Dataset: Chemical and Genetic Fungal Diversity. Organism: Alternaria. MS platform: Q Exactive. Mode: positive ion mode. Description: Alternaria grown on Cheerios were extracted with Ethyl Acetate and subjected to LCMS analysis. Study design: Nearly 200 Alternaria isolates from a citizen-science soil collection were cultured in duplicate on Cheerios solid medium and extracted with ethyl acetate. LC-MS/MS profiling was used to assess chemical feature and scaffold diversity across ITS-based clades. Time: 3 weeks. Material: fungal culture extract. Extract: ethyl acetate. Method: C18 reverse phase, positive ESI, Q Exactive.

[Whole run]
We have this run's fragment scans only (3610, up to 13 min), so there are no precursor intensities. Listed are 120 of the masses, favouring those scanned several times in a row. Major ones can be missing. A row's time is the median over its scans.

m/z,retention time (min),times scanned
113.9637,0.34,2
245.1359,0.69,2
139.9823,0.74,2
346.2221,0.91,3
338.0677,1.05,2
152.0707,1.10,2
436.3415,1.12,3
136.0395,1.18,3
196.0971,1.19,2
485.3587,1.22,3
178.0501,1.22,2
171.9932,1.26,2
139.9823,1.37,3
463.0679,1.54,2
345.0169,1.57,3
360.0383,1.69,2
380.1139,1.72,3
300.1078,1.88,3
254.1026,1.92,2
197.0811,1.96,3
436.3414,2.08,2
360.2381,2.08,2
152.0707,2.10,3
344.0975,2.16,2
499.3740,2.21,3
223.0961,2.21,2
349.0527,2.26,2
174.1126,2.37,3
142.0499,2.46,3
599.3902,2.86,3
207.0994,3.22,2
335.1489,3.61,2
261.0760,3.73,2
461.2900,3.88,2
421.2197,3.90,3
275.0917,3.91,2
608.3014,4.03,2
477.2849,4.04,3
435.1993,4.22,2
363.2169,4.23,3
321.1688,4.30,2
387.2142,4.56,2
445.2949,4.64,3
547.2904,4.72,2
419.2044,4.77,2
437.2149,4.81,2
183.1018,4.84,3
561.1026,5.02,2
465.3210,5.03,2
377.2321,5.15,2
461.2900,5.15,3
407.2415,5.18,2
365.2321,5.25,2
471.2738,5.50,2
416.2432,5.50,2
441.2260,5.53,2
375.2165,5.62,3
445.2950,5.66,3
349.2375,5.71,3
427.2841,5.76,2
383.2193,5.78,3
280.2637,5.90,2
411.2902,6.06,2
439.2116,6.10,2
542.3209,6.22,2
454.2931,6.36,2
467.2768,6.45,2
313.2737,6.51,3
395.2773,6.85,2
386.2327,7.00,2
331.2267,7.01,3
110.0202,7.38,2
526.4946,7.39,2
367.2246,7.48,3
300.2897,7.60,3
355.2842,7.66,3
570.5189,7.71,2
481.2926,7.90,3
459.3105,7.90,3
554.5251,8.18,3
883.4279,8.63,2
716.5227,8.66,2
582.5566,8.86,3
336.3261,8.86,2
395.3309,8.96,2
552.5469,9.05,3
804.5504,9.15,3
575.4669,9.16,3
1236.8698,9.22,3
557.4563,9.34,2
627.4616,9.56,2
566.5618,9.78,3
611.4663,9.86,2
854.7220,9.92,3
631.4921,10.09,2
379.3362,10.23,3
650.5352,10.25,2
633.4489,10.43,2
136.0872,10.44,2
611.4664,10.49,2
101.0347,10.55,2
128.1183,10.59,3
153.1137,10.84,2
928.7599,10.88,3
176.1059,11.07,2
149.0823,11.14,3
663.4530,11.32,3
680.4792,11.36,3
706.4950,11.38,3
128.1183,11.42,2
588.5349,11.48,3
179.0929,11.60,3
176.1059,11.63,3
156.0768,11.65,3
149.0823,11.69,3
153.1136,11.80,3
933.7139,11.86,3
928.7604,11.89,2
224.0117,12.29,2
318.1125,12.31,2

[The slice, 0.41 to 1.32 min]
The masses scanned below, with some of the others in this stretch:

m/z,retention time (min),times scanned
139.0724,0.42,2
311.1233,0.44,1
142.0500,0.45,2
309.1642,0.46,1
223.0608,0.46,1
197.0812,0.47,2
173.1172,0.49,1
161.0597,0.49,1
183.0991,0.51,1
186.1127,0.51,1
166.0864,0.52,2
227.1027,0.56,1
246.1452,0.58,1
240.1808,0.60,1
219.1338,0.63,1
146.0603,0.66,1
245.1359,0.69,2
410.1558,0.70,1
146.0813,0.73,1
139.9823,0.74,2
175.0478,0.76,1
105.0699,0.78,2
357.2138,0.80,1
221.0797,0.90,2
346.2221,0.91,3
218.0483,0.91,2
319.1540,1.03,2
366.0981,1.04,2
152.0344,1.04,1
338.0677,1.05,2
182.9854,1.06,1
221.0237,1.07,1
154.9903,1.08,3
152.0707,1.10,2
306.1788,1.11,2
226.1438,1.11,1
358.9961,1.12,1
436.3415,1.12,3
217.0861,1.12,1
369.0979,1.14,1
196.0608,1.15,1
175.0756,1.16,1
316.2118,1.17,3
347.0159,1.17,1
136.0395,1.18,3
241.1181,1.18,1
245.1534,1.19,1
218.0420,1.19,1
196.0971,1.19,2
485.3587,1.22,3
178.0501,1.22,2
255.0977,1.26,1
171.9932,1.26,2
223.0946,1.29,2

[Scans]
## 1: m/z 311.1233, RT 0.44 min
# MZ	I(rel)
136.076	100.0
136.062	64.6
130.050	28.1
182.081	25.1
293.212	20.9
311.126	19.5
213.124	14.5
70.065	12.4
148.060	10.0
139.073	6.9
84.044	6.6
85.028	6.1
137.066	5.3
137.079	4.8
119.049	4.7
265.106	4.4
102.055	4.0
Neutral losses: C5H7NO3 to 182.081. Likely formula C14H18N2O6 ([M+H]+, ion C14H19N2O6+). Class: Carboxylic acids and derivatives. This scan alone may not settle the call.
Structure candidates for C14H18N2O6 [M+H]+, most likely first:
tyrosylglutamic acid, NC(Cc1ccc(O)cc1)C(=O)NC(CCC(=O)O)C(=O)O, p=39%
something else, p=61%

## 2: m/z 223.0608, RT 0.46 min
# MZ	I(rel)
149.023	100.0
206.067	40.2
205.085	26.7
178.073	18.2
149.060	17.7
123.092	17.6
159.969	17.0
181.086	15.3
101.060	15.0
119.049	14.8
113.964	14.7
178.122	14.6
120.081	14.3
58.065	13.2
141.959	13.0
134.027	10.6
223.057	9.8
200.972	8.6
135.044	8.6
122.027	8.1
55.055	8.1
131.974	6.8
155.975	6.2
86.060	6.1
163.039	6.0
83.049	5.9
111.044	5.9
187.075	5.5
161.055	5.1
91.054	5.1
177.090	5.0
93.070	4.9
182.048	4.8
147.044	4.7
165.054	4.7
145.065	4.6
Neutral losses: C2H2O3 to 149.060. Low-mass fragments fit 101.060 C5H9O2+, 86.060 C4H8NO+, 83.049 C5H7O+, 58.065 C3H8N+, 55.055 C4H7+. Formula: undetermined. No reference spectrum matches.

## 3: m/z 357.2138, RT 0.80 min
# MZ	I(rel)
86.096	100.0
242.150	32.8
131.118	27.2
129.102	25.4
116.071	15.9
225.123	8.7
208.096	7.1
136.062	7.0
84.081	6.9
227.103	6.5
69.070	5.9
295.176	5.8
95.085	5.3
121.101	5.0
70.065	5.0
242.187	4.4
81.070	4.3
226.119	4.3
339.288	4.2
Assigned product ions: 242.150 C11H20N3O3+, 131.118 C6H15N2O+, 86.096 C5H12N+. [M+H]+ of C16H28N4O5; a weak lead is Ile-Gln-Pro, CCC(C)C(N)C(=O)NC(CCC(N)=O)C(=O)N1CCCC1C(=O)O or something close to it.

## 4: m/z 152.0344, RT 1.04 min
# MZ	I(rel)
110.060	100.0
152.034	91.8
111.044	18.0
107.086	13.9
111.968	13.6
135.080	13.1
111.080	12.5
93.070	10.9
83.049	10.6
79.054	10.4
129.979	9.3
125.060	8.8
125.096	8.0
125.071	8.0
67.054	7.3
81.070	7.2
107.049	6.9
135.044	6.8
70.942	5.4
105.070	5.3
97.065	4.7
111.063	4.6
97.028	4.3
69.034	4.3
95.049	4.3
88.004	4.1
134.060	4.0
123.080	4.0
Tentative composition C7H6NO3+. This ion alone may not settle the call. Much of the strong signal is not assigned to this ion.

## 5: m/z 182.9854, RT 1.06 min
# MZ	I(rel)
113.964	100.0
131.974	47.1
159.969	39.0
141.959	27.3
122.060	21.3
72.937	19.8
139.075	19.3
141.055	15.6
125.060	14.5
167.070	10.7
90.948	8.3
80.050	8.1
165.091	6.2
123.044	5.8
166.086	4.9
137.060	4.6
Probably not a sample metabolite as such: iron adduct ion, FeC5H7N2O2+. This scan alone may not settle the call.

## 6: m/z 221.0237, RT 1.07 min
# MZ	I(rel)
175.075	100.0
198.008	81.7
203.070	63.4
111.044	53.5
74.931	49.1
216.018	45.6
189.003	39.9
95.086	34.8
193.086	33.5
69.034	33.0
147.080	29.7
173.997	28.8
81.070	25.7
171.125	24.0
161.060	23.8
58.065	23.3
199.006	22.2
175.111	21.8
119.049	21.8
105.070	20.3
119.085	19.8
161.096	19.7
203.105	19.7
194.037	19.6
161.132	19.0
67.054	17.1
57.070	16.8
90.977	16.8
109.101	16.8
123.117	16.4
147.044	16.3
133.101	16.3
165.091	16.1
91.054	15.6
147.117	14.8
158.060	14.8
Probably not a sample metabolite as such: calcium adduct ion, CaC5H12N3O2Cl+.

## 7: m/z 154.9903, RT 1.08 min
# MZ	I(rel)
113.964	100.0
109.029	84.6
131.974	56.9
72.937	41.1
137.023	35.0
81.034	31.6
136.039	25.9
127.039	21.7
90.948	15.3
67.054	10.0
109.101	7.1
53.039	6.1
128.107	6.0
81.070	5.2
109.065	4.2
Probably not a sample metabolite as such: iron adduct ion, FeC4H7N2O+.

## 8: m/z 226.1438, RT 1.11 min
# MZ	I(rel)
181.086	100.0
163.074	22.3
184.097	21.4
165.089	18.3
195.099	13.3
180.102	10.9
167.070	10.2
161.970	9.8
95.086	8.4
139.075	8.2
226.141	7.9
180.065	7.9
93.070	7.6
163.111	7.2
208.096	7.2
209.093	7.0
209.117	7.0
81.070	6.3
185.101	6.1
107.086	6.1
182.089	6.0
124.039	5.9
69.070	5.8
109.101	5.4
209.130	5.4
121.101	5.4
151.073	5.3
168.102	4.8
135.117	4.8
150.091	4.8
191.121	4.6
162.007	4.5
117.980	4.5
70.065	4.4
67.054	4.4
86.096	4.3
Neutral losses: C3H6 to 184.097, C2H7N to 181.086, C2H6O to 180.102, C3H9N to 167.070. Fragment formulas: 184.097 C9H14NO3+, 181.086 C10H13O3+, 180.102 C10H14NO2+. Tentative composition C12H20NO3+.

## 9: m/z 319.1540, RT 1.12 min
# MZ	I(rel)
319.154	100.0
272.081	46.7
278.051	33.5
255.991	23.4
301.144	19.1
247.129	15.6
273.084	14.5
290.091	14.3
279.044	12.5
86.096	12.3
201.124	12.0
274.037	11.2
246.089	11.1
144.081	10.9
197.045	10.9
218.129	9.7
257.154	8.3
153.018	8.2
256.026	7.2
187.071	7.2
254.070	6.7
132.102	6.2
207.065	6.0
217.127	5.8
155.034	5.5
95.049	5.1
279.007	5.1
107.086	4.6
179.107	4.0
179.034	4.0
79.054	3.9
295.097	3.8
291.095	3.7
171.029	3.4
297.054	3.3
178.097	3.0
Neutral losses: H2O to 301.144. Low-mass fragments fit 144.081 C10H10N+, 132.102 C6H14NO2+, 107.086 C8H11+, 95.049 C6H7O+, 86.096 C5H12N+. Often a marker: 86.096 (leucine or isoleucine immonium); isomers are possible. Formula: undetermined. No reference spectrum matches.

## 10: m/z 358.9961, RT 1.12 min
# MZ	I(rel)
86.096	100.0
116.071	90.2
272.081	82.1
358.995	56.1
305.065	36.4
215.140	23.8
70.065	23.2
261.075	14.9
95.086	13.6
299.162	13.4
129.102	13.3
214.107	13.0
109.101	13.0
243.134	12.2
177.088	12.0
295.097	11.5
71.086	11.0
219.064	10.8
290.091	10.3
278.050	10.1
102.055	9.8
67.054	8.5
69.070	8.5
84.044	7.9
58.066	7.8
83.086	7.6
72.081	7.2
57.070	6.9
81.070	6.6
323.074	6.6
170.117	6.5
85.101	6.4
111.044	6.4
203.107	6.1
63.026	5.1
Likely formula C12H14Cl2N2O4 ([M+K]+, ion C12H14Cl2KN2O4+). Class: Benzene and substituted derivatives. This ion alone may not settle the call.

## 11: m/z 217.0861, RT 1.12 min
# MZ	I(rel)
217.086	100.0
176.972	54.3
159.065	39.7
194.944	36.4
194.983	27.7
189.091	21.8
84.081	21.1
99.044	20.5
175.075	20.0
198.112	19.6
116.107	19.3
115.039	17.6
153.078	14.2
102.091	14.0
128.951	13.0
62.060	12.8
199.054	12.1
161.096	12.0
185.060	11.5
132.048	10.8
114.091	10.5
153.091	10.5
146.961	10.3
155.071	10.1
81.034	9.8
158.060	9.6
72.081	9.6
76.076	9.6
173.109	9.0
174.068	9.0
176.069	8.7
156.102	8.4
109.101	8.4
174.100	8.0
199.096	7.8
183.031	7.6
Neutral losses: CO to 189.091, CH4O to 185.060, C2H2O to 175.075. Low-mass fragments fit 161.096 C11H13O+, 102.091 C5H12NO+, 99.044 C5H7O2+, 84.081 C5H10N+, 62.060 C2H8NO+. Often a marker: 84.081 (lysine or pipecolate immonium); isomers are possible. Formula: undetermined. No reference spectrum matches.

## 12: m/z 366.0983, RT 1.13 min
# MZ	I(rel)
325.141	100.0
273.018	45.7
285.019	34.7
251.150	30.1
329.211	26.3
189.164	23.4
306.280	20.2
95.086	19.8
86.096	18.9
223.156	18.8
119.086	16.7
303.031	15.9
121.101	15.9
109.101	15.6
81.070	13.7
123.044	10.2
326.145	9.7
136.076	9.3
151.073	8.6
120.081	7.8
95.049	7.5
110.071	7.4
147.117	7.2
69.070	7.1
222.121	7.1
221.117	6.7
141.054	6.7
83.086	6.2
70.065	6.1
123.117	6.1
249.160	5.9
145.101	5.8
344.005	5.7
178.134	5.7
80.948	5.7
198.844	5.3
Low-mass fragments fit 119.086 C9H11+, 109.101 C8H13+, 95.086 C7H11+, 86.096 C5H12N+, 81.070 C6H9+. Often a marker: 86.096 (leucine or isoleucine immonium); isomers are possible. Formula: undetermined. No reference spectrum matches.

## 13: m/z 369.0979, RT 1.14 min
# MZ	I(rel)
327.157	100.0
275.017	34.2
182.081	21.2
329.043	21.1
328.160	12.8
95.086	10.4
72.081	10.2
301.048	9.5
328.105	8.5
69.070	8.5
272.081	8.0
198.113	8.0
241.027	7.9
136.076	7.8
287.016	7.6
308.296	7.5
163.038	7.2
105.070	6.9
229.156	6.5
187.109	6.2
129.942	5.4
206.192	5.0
Low-mass fragments fit 136.076 C8H10NO+, 105.070 C8H9+, 95.086 C7H11+, 72.081 C4H10N+, 69.070 C5H9+. Formula: undetermined. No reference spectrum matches.

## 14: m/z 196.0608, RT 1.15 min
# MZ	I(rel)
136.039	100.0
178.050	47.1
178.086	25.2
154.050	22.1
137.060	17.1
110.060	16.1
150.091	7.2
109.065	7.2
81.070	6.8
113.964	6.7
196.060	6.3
Neutral losses: H2O (water) to 178.050. Formula C9H9NO4, ion [M+H]+. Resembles N-Acetyl Mesalazine (CC(=O)Nc1ccc(O)c(C(=O)O)c1) but not peak for peak; possibly an isomer. Class: Benzene and substituted derivatives.

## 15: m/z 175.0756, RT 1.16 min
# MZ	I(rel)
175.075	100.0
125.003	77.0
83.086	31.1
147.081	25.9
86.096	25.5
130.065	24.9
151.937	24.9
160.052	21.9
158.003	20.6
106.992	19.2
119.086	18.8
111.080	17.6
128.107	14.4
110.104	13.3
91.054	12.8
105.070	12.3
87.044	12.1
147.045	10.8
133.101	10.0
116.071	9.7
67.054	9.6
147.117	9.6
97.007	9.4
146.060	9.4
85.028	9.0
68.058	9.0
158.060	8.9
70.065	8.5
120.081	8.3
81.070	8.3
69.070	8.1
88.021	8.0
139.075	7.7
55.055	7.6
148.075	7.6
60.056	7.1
Neutral losses: CO to 147.081, C2H4 to 147.045. Low-mass fragments fit 130.065 C9H8N+, 128.107 C7H14NO+, 119.086 C9H11+, 111.080 C7H11O+, 86.096 C5H12N+. Often a marker: 130.065 (indole methylene), 86.096 (leucine or isoleucine immonium); isomers are possible. Formula: undetermined. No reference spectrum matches.

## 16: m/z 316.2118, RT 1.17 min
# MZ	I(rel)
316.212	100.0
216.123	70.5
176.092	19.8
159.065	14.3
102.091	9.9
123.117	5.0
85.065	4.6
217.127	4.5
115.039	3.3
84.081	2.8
Assigned ions: 216.123 C10H18NO4+, 176.092 C7H14NO4+, 159.065 C7H11O4+. [M+H]+ of C16H29NO5; best candidate, uncertain: COC(=O)CCC(=O)OCCN1C(C)(C)CC(O)CC1(C)C.
Structure candidates for C16H29NO5 [M+H]+, most likely first:
COC(=O)CCC(=O)OCCN1C(C)(C)CC(O)CC1(C)C, p=66%
C=C(CC(=O)OC)OOCCN1C(C)(C)CC(O)CC1(C)C, p=6%
COC(=O)CCC(=O)OCCN1C(C)(C)CCC(O)C1(C)C, p=3%
something else, p=25%

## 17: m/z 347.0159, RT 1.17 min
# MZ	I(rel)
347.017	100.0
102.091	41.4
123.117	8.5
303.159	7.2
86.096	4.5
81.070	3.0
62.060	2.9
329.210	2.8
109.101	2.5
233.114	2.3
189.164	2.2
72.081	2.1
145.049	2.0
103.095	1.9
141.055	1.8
Low-mass fragments fit 123.117 C9H15+, 102.091 C5H12NO+, 86.096 C5H12N+, 81.070 C6H9+, 62.060 C2H8NO+. Ranked ion formulas (unconfirmed): C13H17BrClN2O2+ 0.12. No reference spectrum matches.

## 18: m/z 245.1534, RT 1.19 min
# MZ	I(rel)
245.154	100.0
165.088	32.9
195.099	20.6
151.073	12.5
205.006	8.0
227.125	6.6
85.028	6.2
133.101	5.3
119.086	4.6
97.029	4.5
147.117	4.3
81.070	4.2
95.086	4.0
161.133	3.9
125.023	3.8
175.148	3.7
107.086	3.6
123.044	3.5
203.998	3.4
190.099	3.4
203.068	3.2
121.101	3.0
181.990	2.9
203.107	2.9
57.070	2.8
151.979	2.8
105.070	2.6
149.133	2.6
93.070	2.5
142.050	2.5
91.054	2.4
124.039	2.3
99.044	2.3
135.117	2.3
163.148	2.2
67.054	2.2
Tentative composition C16H21O2+. This spectrum alone may not be enough to confirm it.

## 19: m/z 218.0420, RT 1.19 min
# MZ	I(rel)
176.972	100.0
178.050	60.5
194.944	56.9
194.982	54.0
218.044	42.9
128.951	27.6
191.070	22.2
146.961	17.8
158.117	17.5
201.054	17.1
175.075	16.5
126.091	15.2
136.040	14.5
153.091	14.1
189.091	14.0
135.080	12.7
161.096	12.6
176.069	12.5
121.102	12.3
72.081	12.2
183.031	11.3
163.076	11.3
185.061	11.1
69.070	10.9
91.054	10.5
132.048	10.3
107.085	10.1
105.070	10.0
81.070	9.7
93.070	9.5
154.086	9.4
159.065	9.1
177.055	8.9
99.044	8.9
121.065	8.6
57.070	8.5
Appears at about the same time as scan 14, and together they fit one molecule, C9H9NO4, as [M+H]+ there and [M+Na]+ here. So this ion is probably C9H9NNaO4+.

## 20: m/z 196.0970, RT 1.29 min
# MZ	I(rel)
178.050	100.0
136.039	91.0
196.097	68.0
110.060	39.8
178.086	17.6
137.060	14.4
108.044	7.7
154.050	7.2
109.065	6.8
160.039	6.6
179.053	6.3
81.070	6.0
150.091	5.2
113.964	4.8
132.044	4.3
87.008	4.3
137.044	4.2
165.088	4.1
Neutral losses: H2O to 178.086. Assigned product ions: 178.086 C10H12NO2+, 154.050 C7H8NO3+, 137.060 C8H9O2+, 136.039 C7H6NO2+, 110.060 C6H8NO+, 108.044 C6H6NO+. Composition C10H14NO3+; not identified further.

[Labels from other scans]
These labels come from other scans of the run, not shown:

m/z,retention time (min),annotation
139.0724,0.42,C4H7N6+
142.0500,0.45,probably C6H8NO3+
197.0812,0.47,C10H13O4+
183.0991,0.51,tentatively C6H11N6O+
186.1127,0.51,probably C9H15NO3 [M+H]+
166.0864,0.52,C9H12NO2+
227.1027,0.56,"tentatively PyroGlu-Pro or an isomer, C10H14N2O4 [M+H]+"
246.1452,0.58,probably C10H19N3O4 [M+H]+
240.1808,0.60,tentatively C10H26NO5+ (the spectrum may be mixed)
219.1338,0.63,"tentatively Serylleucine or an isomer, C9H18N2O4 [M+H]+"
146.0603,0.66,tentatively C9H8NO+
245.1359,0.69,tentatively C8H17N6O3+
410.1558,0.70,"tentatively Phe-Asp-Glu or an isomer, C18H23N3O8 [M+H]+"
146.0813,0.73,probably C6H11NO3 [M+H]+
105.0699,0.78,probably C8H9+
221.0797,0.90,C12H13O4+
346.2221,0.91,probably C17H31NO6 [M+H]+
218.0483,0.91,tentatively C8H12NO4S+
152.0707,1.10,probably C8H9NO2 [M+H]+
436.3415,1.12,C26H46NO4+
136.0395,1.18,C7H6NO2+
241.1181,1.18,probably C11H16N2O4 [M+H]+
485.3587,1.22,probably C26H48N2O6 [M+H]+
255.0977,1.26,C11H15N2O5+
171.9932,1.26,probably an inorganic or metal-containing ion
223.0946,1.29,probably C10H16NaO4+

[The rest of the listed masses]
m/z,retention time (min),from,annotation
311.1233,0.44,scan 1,probably C14H18N2O6 [M+H]+
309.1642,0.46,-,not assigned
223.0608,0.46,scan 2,not assigned
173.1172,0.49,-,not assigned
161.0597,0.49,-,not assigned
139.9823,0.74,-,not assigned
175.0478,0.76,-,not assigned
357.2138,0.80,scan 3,"tentatively Ile-Gln-Pro or an isomer, C16H28N4O5 [M+H]+"
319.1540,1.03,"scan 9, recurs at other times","not assigned (perhaps background, or a peak's tail)"
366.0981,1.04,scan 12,not assigned
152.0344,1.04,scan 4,tentatively C7H6NO3+ (the spectrum may be mixed)
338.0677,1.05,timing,probably [M+NH4]+ of the molecule that gives 358.9961 (C12H14Cl2N2O4)
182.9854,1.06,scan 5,probably an iron adduct ion
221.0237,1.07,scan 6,probably a calcium adduct ion
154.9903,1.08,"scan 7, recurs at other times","probably an iron adduct ion (perhaps background, or a peak's tail)"
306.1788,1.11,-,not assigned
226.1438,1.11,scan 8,tentatively C12H20NO3+
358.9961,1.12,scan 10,probably C12H14Cl2N2O4 [M+K]+
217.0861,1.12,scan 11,not assigned
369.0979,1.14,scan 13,not assigned
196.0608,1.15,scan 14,"tentatively N-Acetyl Mesalazine or an isomer, C9H9NO4 [M+H]+"
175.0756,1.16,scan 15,not assigned
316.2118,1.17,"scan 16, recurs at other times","tentatively COC(=O)CCC(=O)OCCN1C(C)(C)CC(O)CC1(C)C, C16H29NO5 [M+H]+, usually a lab contaminant (perhaps background, or a peak's tail)"
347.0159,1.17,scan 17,not assigned
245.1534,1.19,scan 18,tentatively C16H21O2+
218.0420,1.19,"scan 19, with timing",probably [M+Na]+ of the molecule that gives 196.0608 (tentatively N-Acetyl Mesalazine or an isomer)
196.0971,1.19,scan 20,C10H14NO3+
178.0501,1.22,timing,probably [M+H-H2O]+ of the molecule that gives 196.0608 (tentatively N-Acetyl Mesalazine or an isomer)

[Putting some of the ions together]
- At 1.12 min, 2 masses probably come from one molecule, C12H14Cl2N2O4: 358.9961 [M+K]+ and 338.0677 [M+NH4]+.
- At 1.15 min, 3 masses probably come from one molecule, tentatively N-Acetyl Mesalazine or an isomer (C9H9NO4): 196.0608 [M+H]+, 218.0420 [M+Na]+ and 178.0501 [M+H-H2O]+.